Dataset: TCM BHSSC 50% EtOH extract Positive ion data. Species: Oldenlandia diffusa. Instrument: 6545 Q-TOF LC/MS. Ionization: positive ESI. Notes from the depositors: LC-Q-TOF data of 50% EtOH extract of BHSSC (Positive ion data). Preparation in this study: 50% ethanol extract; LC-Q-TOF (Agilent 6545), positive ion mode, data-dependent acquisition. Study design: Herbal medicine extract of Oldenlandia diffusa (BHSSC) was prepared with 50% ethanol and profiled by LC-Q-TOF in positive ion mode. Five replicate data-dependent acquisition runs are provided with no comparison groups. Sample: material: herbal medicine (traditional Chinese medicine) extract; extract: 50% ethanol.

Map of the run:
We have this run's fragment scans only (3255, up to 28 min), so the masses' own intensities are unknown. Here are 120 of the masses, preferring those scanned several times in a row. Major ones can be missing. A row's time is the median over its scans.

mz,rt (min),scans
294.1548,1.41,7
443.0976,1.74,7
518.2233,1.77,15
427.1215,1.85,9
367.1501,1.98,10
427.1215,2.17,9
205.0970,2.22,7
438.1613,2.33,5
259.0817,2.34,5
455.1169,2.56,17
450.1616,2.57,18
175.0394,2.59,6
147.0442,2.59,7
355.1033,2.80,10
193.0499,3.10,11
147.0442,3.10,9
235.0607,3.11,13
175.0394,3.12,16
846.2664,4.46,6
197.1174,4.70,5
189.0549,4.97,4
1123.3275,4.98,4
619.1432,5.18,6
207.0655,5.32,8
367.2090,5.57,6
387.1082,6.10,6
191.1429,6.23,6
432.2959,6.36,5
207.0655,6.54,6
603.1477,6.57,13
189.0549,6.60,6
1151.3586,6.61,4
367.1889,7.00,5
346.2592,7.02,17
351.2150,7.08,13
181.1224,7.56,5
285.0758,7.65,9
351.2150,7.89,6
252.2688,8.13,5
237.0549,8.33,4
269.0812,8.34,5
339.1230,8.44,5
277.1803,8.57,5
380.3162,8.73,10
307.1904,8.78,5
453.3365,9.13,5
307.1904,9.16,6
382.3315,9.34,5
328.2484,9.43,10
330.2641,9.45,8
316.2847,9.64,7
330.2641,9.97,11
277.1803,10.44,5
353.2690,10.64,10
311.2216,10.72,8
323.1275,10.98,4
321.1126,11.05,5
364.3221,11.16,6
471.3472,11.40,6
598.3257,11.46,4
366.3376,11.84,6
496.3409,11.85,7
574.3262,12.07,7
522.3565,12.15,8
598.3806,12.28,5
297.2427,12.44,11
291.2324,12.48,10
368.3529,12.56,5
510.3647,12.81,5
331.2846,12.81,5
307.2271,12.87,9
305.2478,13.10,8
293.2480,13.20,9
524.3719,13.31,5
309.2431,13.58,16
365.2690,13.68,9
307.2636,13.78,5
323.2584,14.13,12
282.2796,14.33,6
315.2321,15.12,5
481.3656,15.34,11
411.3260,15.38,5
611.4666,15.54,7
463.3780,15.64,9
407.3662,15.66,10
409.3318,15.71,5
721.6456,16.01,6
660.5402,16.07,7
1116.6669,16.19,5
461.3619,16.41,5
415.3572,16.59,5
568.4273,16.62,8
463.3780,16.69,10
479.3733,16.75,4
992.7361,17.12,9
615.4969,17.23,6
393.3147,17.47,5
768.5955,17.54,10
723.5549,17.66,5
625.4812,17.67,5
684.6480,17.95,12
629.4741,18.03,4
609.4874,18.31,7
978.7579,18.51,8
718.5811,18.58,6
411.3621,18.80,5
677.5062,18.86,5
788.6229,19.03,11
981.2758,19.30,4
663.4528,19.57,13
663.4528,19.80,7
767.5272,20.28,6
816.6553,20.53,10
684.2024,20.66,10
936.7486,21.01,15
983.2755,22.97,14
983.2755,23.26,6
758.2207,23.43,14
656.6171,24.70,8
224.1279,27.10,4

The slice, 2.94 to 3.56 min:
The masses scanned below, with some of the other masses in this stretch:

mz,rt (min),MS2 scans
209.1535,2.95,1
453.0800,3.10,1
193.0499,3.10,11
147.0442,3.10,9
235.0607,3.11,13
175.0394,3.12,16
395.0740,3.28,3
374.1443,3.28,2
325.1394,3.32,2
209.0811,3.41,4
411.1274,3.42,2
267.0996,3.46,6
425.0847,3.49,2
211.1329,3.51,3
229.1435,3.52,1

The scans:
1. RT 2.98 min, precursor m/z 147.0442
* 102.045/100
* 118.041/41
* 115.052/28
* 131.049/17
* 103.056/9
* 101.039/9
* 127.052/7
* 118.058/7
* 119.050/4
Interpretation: Tentative composition C9H7O2+. Possibly formed in the source. Much of the strong signal is not assigned to this ion.

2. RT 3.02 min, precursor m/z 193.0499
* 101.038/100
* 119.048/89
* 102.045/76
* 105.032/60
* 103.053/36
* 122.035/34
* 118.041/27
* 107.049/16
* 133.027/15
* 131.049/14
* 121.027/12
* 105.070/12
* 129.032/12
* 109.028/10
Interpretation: Ion C10H9O4+, likely [M+H]+ of C10H8O4; structure open. Confidence 0.94.
Possible structures for C10H8O4 [M+H]+ (probability):
- 4-[(E)-2-carboxyethenyl]benzoic acid, O=C(O)C=Cc1ccc(C(=O)O)cc1 (0.07)
- cubane-1,4-dicarboxylic acid, O=C(O)C12C3C4C1C1C2C3C41C(=O)O (0.04)
- other (0.89)
Annotated peaks:
- 133.027: C8H5O2+ loss of C2H4O2
- 131.049: C9H7O+ loss of CH2O3
- 121.027: C7H5O2+ loss of C3H4O2
- 119.048: C8H7O+ loss of C2H2O3
- 118.041: C8H6O+•
- 109.028: C6H5O2+ loss of C4H4O2
- 107.049: C7H7O+ loss of C3H2O3
- 105.070: C8H9+ loss of C2O4
- 103.053: C8H7+ loss of C2H2O4
- 101.038: C8H5+ loss of C2H4O4

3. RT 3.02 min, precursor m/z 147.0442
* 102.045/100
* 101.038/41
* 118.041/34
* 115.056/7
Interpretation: Tentative composition C9H7O2+. Possibly formed in the source. Much of the strong signal is not assigned to this ion.

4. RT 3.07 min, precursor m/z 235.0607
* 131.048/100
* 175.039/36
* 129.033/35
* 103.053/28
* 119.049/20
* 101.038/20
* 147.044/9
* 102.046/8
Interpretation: Ion C12H11O5+, likely [M+H]+ of C12H10O5; structure open. Confidence 0.74.
Annotated peaks:
- 175.039: C10H7O3+ loss of C2H4O2
- 147.044: C9H7O2+ loss of C3H4O3
- 131.048: C9H7O+ loss of C3H4O4
- 129.033: C9H5O+ loss of C3H6O4
- 119.049: C8H7O+ loss of C4H4O4
- 103.053: C8H7+ loss of C4H4O5
- 101.038: C8H5+ loss of C4H6O5

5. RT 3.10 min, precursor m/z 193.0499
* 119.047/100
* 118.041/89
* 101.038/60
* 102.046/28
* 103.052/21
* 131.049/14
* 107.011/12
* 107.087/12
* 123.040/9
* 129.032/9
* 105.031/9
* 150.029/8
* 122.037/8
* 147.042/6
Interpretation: Composition C10H9O4+; not identified further. This ion alone may not settle the call. Confidence 0.96.
Annotated peaks:
- 131.049: C9H7O+ loss of CH2O3
- 129.032: C9H5O+ loss of CH2O2 + H2O
- 118.041: C8H6O+•
- 102.046: C8H6+•
- 101.038: C8H5+ loss of C2H4O4

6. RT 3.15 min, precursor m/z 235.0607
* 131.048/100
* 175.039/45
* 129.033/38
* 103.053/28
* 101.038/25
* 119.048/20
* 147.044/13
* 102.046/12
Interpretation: Ion C12H11O5+, likely [M+H]+ of C12H10O5; structure open. Confidence 0.74.
Annotated peaks:
- 175.039: C10H7O3+ loss of C2H4O2
- 147.044: C9H7O2+ loss of C3H4O3
- 131.048: C9H7O+ loss of C3H4O4
- 129.033: C9H5O+ loss of C3H6O4
- 119.048: C8H7O+ loss of C4H4O4
- 103.053: C8H7+ loss of C4H4O5
- 102.046: C8H6+•
- 101.038: C8H5+ loss of C4H6O5

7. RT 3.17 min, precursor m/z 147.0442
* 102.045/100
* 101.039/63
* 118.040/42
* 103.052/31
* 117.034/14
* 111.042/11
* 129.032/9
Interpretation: Tentative composition C9H7O2+. Possibly formed in the source.

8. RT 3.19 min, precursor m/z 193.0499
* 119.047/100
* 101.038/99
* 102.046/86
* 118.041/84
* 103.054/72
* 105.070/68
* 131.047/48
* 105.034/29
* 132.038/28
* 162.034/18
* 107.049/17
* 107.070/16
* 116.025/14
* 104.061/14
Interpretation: Ion C10H9O4+, likely [M+H]+ of C10H8O4; structure open. Confidence 0.93.
Possible structures for C10H8O4 [M+H]+ (probability):
- 4-[(E)-2-carboxyethenyl]benzoic acid, O=C(O)C=Cc1ccc(C(=O)O)cc1 (0.07)
- cubane-1,4-dicarboxylic acid, O=C(O)C12C3C4C1C1C2C3C41C(=O)O (0.04)
- other (0.89)
Annotated peaks:
- 118.041: C8H6O+•
- 107.049: C7H7O+ loss of C3H2O3
- 105.070: C8H9+ loss of C2O4
- 105.034: C7H5O+ loss of C3H4O3
- 104.061: C8H8+•
- 103.054: C8H7+ loss of C2H2O4
- 102.046: C8H6+•
- 101.038: C8H5+ loss of C2H4O4

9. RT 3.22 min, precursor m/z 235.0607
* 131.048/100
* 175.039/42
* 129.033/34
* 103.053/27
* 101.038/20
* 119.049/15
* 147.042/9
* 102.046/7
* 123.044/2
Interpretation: Ion C12H11O5+, likely [M+H]+ of C12H10O5; structure open. Confidence 0.74.
Annotated peaks:
- 175.039: C10H7O3+ loss of C2H4O2
- 131.048: C9H7O+ loss of C3H4O4
- 129.033: C9H5O+ loss of C3H6O4
- 119.049: C8H7O+ loss of C4H4O4
- 103.053: C8H7+ loss of C4H4O5
- 101.038: C8H5+ loss of C4H6O5

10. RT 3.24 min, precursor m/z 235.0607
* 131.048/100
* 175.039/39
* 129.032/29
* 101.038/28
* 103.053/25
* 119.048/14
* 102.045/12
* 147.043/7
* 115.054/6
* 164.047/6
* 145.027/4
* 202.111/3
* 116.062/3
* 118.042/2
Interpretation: Ion C12H11O5+, likely [M+H]+ of C12H10O5; structure open. Confidence 0.73.
Annotated peaks:
- 175.039: C10H7O3+ loss of C2H4O2
- 147.043: C9H7O2+ loss of C3H4O3
- 131.048: C9H7O+ loss of C3H4O4
- 129.032: C9H5O+ loss of C3H6O4
- 119.048: C8H7O+ loss of C4H4O4
- 115.054: C9H7+ loss of C3H4O5
- 103.053: C8H7+ loss of C4H4O5
- 102.045: C8H6+•
- 101.038: C8H5+ loss of C4H6O5

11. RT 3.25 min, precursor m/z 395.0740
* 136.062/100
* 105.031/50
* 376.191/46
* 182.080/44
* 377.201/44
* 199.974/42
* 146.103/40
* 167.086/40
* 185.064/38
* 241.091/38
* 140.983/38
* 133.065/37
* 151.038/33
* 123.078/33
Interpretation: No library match. Formula: undetermined. By mass alone: 167.086 C13H11+.

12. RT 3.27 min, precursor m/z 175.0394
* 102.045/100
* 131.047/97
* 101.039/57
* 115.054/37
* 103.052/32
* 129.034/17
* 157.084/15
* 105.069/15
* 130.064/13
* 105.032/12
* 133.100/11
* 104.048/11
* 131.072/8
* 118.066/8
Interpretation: This mass peaks at the same time as that of scan 2, and the two masses fit one molecule, C10H8O4, as [M+H]+ there and [M+H-H2O]+ here. The ion is then C10H7O3+.
Annotated peaks:
- 129.034: C9H5O+ loss of CH2O2
- 102.045: C8H6+•
- 101.039: C8H5+ loss of C2H2O3

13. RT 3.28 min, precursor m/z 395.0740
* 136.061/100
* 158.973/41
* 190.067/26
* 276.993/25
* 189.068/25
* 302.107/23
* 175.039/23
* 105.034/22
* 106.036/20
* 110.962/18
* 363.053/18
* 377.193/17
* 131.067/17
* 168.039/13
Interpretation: Composition C16H20KO9+; not identified further. This ion alone may not settle the call. Much of the strong signal is not assigned to this ion.

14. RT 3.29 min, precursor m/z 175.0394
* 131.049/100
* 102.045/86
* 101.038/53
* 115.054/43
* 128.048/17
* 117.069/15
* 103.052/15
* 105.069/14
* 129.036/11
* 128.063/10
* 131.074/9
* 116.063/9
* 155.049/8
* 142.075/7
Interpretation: This mass peaks at the same time as that of scan 2, and together they fit one molecule, C10H8O4, as [M+H]+ there and [M+H-H2O]+ here. So this ion is probably C10H7O3+.
Annotated peaks:
- 131.049: C9H7O+ loss of CO2
- 102.045: C8H6+•
- 101.038: C8H5+ loss of C2H2O3

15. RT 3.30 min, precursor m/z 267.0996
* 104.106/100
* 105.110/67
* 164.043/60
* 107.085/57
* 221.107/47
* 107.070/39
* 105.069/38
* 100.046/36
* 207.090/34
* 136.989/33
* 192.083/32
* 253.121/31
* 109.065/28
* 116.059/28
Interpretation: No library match. Formula: undetermined. By mass alone: 109.065 C7H9O+, 107.085 C8H11+, 107.070 C4H11O3+, 105.069 C8H9+, 104.106 C5H14NO+. Possible markers: 104.106 (choline).

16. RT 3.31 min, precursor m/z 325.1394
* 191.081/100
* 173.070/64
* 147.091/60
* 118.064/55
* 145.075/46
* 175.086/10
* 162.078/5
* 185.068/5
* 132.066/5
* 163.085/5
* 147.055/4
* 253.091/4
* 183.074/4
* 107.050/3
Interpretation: [M+H]+ of C15H20N2O6; a weak lead is Quinoxalinedione + 2Methyl +, Cc1cc2[nH]c(=O)c(=O)n(CC(O)C(O)C(O)CO)c2cc1C or something close to it. Confidence 0.58.
Annotated peaks:
- 191.081: C10H11N2O2+ loss of C5H10O4
- 175.086: C10H11N2O+ loss of C5H10O5
- 173.070: C10H9N2O+ loss of C5H12O5
- 147.091: C9H11N2+ loss of C6H10O6
- 147.055: C8H7N2O+ loss of C7H14O5
- 145.075: C9H9N2+ loss of C6H12O6
- 118.064: C8H8N+

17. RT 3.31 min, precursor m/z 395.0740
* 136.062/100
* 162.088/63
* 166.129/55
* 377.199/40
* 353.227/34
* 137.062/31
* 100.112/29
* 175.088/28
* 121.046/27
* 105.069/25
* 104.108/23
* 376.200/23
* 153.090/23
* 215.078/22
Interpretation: Tentative composition C16H20KO9+. This ion alone may not settle the call. Much of the strong signal is not assigned to this ion.

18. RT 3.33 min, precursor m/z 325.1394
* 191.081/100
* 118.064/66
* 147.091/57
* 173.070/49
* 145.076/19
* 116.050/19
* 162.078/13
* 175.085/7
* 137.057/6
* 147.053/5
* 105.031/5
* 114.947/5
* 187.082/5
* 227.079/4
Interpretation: Tentative composition C15H21N2O6+. Confidence 0.63.
Possible structures for C15H20N2O6 [M+H]+ (probability):
- Quinoxalinedione + 2Methyl +, Cc1cc2[nH]c(=O)c(=O)n(CC(O)C(O)C(O)CO)c2cc1C (0.27)
- Cc1cc2[nH]c(=O)c(=O)n(C(O)C(O)C(O)CCO)c2cc1C (in silico) (0.08)
- other (0.65)
Annotated peaks:
- 191.081: C10H11N2O2+ loss of C5H10O4
- 175.085: C10H11N2O+ loss of C5H10O5
- 173.070: C10H9N2O+ loss of C5H12O5
- 162.078: C9H10N2O+•
- 147.091: C9H11N2+ loss of C6H10O6
- 145.076: C9H9N2+ loss of C6H12O6
- 118.064: C8H8N+
- 116.050: C8H6N+

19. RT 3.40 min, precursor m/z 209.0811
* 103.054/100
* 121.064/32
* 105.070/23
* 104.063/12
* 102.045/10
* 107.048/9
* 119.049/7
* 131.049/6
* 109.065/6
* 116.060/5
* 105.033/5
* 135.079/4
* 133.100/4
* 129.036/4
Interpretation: Composition C11H13O4+; not identified further. Confidence 1.00.
Annotated peaks:
- 131.049: C9H7O+ loss of C2H6O3
- 121.064: C8H9O+ loss of C3H4O3
- 119.049: C8H7O+ loss of C3H6O3
- 109.065: C7H9O+ loss of C4H4O3
- 105.070: C8H9+ loss of C3H4O4
- 105.033: C7H5O+ loss of C4H8O3
- 103.054: C8H7+ loss of C3H6O4
- 102.045: C8H6+•

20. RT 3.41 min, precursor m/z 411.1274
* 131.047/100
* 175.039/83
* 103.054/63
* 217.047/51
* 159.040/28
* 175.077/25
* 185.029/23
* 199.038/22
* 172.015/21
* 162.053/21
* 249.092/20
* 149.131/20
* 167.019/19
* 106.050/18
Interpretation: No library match. Formula: undetermined. By mass alone: 149.131 C11H17+, 106.050 C3H8NO3+, 103.054 C8H7+.

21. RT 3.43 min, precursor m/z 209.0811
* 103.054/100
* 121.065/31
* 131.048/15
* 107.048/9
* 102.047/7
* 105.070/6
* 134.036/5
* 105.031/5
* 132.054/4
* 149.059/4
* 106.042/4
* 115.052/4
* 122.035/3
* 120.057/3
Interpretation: Ion C11H13O4+, likely [M+H]+ of C11H12O4; structure open. Confidence 0.86.
Annotated peaks:
- 131.048: C9H7O+ loss of C2H6O3
- 121.065: C8H9O+ loss of C3H4O3
- 105.070: C8H9+ loss of C3H4O4
- 103.054: C8H7+ loss of C3H6O4

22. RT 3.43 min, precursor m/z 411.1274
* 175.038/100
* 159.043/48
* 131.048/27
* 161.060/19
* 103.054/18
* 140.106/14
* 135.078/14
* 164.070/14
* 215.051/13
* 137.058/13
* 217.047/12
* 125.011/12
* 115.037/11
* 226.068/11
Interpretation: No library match. Formula: undetermined. By mass alone: 103.054 C8H7+.

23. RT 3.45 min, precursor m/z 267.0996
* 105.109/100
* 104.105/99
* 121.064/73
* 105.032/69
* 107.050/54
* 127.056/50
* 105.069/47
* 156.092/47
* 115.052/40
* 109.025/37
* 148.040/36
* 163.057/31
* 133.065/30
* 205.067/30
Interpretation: Tentative composition C15H16NaO3+. A better scan would help confirm this.

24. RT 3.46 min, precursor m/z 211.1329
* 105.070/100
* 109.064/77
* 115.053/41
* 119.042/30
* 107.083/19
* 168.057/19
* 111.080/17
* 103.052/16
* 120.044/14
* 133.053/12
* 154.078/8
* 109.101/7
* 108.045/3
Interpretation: Ion C12H19O3+, likely [M+H]+ of C12H18O3; structure open. Confidence 0.83.
Possible structures for C12H18O3 [M+H]+ (probability):
- Jasmonic acid, CCC=CCC1C(=O)CCC1CC(=O)O (0.29)
- other (0.71)
Annotated peaks:
- 115.053: C9H7+
- 111.080: C7H11O+ loss of C5H8O2
- 109.101: C8H13+ loss of C4H6O3
- 109.064: C7H9O+ loss of C5H10O2
- 105.070: C8H9+ loss of C4H10O3

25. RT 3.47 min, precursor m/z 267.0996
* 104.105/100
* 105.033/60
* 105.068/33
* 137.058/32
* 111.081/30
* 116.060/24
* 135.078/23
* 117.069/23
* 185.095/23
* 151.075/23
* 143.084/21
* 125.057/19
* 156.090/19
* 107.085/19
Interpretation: Tentative composition C15H16NaO3+. A better scan would help confirm this. Confidence 0.85.
Annotated peaks:
- 185.095: C13H13O+ loss of C2H3NaO2
- 151.075: C9H11O2+ loss of C6H5NaO
- 135.078: C7H12NaO+ loss of C8H4O2
- 125.057: C5H10NaO2+ loss of C10H6O
- 117.069: C9H9+ loss of C6H7NaO3
- 107.085: C8H11+ loss of C7H5NaO3
- 105.033: C7H5O+ loss of C8H11NaO2

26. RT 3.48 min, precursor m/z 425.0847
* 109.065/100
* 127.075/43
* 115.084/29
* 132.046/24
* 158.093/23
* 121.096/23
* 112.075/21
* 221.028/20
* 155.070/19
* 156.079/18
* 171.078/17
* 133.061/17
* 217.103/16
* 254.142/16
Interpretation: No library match. Formula: undetermined. By mass alone: 155.070 C8H11O3+, 127.075 C7H11O2+, 109.065 C7H9O+.

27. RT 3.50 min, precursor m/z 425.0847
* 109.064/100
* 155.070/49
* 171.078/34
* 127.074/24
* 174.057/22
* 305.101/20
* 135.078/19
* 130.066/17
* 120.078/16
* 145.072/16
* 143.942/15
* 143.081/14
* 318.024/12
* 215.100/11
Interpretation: Tentative composition C17H22KO10+. This ion alone may not settle the call. Confidence 0.67.
Annotated peaks:
- 305.101: C16H17O6+
- 171.078: C7H16KO2+
- 155.070: C8H11O3+
- 127.074: C7H11O2+
- 109.064: C7H9O+

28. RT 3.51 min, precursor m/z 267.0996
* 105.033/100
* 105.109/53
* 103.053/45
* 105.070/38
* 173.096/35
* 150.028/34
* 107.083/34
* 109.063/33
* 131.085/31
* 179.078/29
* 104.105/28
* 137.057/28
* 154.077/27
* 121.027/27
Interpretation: Tentative composition C15H16NaO3+. Confidence 0.87.
Annotated peaks:
- 173.096: C12H13O+ loss of C3H3NaO2
- 154.077: C12H10+•
- 137.057: C6H10NaO2+ loss of C9H6O
- 131.085: C10H11+ loss of C5H5NaO3
- 121.027: C7H5O2+ loss of C8H11NaO
- 109.063: C5H10NaO+ loss of C10H6O2
- 105.070: C8H9+ loss of C7H7NaO3
- 105.033: C7H5O+ loss of C8H11NaO2

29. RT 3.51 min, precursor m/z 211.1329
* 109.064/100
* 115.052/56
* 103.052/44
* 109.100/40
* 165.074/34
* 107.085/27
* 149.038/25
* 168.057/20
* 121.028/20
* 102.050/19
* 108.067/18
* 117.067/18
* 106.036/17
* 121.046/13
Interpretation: Tentative composition C12H19O3+. Much of the strong signal is not assigned to this ion.

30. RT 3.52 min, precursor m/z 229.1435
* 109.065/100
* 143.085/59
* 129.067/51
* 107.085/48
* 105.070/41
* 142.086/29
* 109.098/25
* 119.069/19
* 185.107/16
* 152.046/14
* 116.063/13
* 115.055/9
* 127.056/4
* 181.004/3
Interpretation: Tentative composition C12H21O4+. Confidence 0.81.
Annotated peaks:
- 143.085: C11H11+
- 119.069: C5H11O3+ loss of C7H10O
- 116.063: C9H8+•
- 109.065: C7H9O+ loss of C5H12O3
- 107.085: C8H11+ loss of C4H10O4
- 105.070: C8H9+

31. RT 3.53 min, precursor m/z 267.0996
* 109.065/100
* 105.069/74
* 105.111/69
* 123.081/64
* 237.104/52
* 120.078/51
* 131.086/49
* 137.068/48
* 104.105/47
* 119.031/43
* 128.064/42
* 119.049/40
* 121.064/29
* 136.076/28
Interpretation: Tentative composition C15H16NaO3+. A better scan would help confirm this.

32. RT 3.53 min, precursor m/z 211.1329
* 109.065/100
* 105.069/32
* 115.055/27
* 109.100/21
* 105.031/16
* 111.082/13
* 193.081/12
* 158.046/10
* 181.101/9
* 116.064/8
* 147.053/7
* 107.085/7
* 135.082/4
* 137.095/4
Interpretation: Ion C12H19O3+, likely [M+H]+ of C12H18O3; structure open. Confidence 0.83.
Possible structures for C12H18O3 [M+H]+ (probability):
- Jasmonic acid, CCC=CCC1C(=O)CCC1CC(=O)O (0.26)
- other (0.74)
Annotated peaks:
- 109.065: C7H9O+ loss of C5H10O2
- 107.085: C8H11+ loss of C4H8O3
- 105.069: C8H9+ loss of C4H10O3

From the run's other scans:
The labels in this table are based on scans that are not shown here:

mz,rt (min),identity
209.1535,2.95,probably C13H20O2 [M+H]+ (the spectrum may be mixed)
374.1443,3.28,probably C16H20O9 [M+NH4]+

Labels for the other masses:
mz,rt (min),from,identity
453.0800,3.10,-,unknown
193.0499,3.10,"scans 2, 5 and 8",probably C10H8O4 [M+H]+
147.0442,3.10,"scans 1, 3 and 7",tentatively C9H7O2+ (the spectrum may be mixed)
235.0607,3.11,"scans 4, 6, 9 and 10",probably C12H10O5 [M+H]+
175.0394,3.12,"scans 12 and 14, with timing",probably [M+H-H2O]+ of the molecule that gives 193.0499 (C10H8O4)
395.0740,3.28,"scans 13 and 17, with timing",probably [M+K]+ of the molecule that gives 374.1443 (C16H20O9)
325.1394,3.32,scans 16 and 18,"tentatively Quinoxalinedione + 2Methyl + or an isomer, C15H20N2O6 [M+H]+"
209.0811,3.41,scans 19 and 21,probably C11H12O4 [M+H]+
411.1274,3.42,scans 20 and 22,unknown
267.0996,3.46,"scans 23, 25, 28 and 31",tentatively C15H16NaO3+
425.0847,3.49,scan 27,tentatively C17H22KO10+
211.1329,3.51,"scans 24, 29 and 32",probably C12H18O3 [M+H]+
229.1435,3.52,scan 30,tentatively C12H21O4+

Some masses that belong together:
- At 3.10 min, 2 masses probably come from one molecule, C10H8O4: 193.0499 [M+H]+ and 175.0394 [M+H-H2O]+.
- At 3.28 min, 2 masses probably come from one molecule, C16H20O9: 374.1443 [M+NH4]+ and 395.0740 [M+K]+.